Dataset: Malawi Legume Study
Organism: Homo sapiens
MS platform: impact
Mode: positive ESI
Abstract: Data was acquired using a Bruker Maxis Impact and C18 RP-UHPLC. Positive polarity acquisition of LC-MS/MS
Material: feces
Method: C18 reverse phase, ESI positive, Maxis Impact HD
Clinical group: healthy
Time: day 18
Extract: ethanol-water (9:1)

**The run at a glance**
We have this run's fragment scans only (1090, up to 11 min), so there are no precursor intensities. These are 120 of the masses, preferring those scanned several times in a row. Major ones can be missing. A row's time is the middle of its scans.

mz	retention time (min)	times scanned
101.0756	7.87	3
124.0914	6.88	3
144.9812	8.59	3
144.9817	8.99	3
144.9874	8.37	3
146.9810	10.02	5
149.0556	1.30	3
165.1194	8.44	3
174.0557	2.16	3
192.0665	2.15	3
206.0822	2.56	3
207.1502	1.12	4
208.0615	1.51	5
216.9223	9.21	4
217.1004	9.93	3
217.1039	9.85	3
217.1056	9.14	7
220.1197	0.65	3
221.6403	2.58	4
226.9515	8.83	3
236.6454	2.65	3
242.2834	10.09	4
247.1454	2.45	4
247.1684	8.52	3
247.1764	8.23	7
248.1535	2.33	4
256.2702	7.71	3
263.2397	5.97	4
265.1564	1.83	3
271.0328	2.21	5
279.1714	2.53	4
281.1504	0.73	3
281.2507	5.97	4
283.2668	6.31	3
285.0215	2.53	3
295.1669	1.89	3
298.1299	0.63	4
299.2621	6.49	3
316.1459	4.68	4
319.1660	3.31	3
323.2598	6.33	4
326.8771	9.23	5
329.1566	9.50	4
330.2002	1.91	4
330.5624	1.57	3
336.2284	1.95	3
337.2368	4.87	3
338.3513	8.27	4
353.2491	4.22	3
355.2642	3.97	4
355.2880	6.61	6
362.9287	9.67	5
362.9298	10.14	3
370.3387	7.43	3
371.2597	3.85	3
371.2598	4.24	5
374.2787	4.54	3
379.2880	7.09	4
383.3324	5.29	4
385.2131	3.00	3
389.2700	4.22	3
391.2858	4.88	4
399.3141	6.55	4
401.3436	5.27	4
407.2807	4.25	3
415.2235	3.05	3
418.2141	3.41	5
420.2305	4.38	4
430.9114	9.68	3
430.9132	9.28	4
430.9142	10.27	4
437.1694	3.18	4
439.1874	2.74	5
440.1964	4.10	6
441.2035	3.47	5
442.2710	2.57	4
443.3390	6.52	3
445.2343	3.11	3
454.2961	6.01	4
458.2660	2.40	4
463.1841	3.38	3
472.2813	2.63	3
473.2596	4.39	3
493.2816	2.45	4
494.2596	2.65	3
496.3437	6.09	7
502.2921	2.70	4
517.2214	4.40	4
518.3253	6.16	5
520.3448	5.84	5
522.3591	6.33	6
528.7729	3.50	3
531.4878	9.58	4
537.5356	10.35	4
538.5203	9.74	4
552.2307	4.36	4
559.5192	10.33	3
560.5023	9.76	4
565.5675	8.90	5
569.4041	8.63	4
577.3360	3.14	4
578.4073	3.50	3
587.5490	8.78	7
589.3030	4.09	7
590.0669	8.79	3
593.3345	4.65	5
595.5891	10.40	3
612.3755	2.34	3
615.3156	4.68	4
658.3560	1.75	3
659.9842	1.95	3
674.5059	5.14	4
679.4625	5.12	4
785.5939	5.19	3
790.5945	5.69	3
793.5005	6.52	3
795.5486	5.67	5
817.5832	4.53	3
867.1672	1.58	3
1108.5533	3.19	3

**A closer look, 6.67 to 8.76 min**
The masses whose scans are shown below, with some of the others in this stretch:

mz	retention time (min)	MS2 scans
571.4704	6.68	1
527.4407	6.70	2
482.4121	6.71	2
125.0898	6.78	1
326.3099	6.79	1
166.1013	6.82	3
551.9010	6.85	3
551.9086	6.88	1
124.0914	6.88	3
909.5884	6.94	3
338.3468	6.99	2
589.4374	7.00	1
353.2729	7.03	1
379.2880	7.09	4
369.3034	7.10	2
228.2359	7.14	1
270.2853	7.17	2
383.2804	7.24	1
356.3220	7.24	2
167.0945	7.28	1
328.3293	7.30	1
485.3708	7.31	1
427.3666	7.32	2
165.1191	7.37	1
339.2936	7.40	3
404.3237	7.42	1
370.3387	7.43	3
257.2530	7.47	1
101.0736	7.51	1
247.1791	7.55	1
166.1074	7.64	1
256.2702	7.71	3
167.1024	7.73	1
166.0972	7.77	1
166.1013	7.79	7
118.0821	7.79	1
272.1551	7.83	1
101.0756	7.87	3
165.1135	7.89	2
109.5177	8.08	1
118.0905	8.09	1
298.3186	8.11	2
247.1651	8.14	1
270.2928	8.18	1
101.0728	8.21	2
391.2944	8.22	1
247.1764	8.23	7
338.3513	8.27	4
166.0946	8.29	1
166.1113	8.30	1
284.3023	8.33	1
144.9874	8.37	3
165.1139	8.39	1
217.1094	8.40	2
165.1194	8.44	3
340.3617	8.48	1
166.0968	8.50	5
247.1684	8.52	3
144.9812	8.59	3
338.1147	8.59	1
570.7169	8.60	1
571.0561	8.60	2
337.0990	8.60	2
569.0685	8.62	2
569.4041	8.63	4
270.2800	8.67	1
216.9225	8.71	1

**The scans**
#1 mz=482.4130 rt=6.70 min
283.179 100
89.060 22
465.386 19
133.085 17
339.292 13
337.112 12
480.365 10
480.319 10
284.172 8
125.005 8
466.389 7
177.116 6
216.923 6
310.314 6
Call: Precursor loses NH3 to 465.386. Low-mass fragments fit 89.060 C4H9O2+. No formula scored well. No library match.

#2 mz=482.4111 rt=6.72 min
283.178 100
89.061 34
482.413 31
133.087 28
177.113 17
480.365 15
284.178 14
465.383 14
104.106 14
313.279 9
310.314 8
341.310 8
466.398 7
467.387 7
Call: Precursor loses NH3 to 465.383. Low-mass fragments fit 104.106 C5H14NO+. No formula scored well. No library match.

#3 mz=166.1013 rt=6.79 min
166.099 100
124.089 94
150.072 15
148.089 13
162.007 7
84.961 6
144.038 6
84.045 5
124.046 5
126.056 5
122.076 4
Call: No formula scored well. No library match.

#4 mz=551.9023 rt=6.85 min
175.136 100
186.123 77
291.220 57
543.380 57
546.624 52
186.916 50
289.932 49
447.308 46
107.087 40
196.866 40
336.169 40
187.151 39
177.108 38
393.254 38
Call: No formula scored well. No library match.

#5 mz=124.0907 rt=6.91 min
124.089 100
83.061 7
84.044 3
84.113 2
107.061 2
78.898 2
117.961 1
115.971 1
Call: No formula scored well. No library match.

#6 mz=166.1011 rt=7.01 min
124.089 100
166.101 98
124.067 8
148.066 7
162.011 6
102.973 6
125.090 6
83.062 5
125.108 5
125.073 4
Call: Precursor loses C2H2O to 124.089. No formula scored well. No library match.

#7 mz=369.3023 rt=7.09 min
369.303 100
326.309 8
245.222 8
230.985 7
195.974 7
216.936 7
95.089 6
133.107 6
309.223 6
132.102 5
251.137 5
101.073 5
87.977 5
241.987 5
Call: Tentative composition C22H41O4+. A better scan would help confirm this.

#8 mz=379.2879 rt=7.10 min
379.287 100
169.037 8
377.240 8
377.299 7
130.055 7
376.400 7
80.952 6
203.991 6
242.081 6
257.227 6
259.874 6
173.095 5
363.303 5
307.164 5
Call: Tentative composition C23H39O4+. A better scan would help confirm this.

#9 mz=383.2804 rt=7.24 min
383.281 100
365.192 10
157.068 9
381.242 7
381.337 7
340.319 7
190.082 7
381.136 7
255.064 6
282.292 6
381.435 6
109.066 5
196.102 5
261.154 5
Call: Tentative composition C22H39O5+. A better scan would help confirm this.

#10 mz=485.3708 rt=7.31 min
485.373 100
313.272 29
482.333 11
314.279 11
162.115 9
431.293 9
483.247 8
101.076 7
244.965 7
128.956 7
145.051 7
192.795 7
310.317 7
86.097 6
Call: Low-mass fragments fit 86.097 C5H12N+. No formula scored well. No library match.

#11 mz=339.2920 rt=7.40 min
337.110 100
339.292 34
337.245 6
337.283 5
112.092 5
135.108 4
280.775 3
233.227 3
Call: Tentative composition C21H39O3+. A better scan would help confirm this. Much of the strong signal is not assigned to this ion.

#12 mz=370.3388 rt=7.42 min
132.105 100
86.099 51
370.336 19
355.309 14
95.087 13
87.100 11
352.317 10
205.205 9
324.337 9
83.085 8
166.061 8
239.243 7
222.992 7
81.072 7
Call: Low-mass fragments fit 95.087 C7H11+, 83.085 C6H11+. No formula scored well. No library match.

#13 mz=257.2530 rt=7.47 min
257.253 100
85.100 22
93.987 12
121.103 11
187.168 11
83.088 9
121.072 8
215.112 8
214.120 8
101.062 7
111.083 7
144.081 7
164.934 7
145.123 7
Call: No formula scored well. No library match.

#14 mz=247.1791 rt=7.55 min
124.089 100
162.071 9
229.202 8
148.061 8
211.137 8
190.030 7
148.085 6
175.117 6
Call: Candidate ion formulas, none certain: C15H23N2O+ 0.09. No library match.

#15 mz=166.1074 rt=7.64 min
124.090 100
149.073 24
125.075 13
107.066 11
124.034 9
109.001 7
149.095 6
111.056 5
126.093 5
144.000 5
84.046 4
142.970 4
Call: No formula scored well. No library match.

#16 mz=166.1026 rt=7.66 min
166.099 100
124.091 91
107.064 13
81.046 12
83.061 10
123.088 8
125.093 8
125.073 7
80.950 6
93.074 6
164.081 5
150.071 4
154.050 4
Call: No formula scored well. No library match.

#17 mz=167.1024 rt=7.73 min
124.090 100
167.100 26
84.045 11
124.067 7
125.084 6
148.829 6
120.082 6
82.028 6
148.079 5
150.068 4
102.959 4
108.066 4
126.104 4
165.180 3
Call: No formula scored well. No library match.

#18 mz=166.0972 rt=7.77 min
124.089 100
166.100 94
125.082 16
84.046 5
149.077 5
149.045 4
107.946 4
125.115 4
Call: Candidate ion formulas, none certain: C8H12N3O+ 0.11. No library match.

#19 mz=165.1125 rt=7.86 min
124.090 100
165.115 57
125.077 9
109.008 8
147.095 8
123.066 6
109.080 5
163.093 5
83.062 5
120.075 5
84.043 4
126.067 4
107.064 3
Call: Tentative composition C8H13N4+. A better scan would help confirm this. Much of the strong signal is not assigned to this ion.

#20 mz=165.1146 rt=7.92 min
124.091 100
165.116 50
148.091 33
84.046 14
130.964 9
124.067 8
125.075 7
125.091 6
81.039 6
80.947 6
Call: Tentative composition C8H13N4+. A better scan would help confirm this. Much of the strong signal is not assigned to this ion.

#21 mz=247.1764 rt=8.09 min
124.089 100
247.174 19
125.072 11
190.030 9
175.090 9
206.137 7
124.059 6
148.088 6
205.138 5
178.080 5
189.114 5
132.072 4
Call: Possibly a dimer of the ion at 124.089. Candidate ion formulas, none certain: C10H23N4O3+ 0.15. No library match.

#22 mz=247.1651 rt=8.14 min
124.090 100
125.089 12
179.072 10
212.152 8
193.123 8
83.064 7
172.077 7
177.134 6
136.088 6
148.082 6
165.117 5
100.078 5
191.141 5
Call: The ion is C12H19N6+. A better scan would help confirm this. Much of the strong signal is not assigned to this ion.

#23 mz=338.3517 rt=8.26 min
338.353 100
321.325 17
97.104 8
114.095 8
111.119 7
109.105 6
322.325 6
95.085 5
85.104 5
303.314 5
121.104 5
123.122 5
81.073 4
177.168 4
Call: Precursor loses NH3 to 321.325, H2O + NH3 to 303.314. Low-mass fragments fit 95.085 C7H11+. No formula scored well. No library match.

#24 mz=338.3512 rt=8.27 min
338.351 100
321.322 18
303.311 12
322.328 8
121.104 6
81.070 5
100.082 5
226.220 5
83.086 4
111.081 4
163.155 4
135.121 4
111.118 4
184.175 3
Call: Low-mass fragments fit 111.118 C8H15+, 111.081 C7H11O+, 83.086 C6H11+, 81.070 C6H9+. No formula scored well. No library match.

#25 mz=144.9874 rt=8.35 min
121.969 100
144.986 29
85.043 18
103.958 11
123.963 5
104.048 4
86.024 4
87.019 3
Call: Reads as inorganic or metal-containing ion. (p = 0.80)

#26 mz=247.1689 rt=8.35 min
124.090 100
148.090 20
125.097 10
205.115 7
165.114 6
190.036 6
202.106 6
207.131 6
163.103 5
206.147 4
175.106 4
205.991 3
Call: Tentative composition C16H23O2+. A better scan would help confirm this. Much of the strong signal is not assigned to this ion.

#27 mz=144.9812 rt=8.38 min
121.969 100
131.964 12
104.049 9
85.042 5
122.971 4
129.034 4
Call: Reads as inorganic or metal-containing ion. (p = 0.80)

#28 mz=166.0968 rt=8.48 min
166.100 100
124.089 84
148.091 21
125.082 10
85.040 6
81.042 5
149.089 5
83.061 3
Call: Low-mass fragments fit 85.040 C3H5N2O+. Candidate ion formulas, none certain: C8H12N3O+ 0.49. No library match.

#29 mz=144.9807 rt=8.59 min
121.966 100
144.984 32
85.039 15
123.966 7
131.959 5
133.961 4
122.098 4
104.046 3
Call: Tentative composition C2H7ClO3P+. A better scan would help confirm this. Much of the strong signal is not assigned to this ion.

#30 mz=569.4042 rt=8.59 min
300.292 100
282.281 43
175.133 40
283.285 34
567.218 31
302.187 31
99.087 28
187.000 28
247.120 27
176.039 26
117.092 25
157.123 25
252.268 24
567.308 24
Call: Low-mass fragments fit 157.123 C9H17O2+, 117.092 C6H13O2+. No formula scored well. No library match.

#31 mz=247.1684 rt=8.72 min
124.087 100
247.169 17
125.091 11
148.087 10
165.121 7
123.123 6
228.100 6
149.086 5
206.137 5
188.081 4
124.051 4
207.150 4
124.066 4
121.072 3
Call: Tentative composition C16H23O2+. (p = 0.54)

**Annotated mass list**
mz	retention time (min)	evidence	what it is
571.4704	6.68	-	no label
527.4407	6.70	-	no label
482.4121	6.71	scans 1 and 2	no label
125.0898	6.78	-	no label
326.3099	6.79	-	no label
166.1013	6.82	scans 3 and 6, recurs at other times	no label (perhaps background, or a peak's tail)
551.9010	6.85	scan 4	no label
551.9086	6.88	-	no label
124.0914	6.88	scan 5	no label
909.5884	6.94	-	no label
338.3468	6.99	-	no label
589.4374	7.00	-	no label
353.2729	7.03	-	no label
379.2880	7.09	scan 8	tentatively C23H39O4+
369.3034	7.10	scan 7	tentatively C22H41O4+
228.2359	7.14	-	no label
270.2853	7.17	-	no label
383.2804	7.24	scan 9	tentatively C22H39O5+
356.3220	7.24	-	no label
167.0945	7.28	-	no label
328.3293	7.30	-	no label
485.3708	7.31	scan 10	no label
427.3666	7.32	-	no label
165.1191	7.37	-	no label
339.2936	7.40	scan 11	tentatively C21H39O3+ (the spectrum may be mixed)
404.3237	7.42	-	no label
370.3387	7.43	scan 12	no label
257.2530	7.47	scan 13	no label
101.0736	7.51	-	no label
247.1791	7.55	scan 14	no label
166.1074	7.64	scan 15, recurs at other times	no label (perhaps background, or a peak's tail)
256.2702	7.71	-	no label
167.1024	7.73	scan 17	no label
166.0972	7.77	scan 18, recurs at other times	no label (perhaps background, or a peak's tail)
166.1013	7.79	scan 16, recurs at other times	no label (perhaps background, or a peak's tail)
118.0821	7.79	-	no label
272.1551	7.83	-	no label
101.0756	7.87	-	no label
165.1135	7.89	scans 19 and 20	tentatively C8H13N4+ (the spectrum may be mixed)
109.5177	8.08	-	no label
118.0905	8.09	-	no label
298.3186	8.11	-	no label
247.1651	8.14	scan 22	probably C12H19N6+ (the spectrum may be mixed)
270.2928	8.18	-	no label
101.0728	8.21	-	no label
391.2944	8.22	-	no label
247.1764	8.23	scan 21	no label
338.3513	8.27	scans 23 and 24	no label
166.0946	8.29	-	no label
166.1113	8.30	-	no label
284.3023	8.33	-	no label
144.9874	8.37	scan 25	probably an inorganic or metal-containing ion
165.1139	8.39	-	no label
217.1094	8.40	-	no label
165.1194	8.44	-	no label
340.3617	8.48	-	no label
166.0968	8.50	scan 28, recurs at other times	no label (perhaps background, or a peak's tail)
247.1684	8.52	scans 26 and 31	tentatively C16H23O2+ (the spectrum may be mixed)
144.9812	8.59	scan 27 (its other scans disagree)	probably an inorganic or metal-containing ion
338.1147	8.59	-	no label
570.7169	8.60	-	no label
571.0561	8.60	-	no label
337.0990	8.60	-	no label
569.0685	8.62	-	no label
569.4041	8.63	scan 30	no label
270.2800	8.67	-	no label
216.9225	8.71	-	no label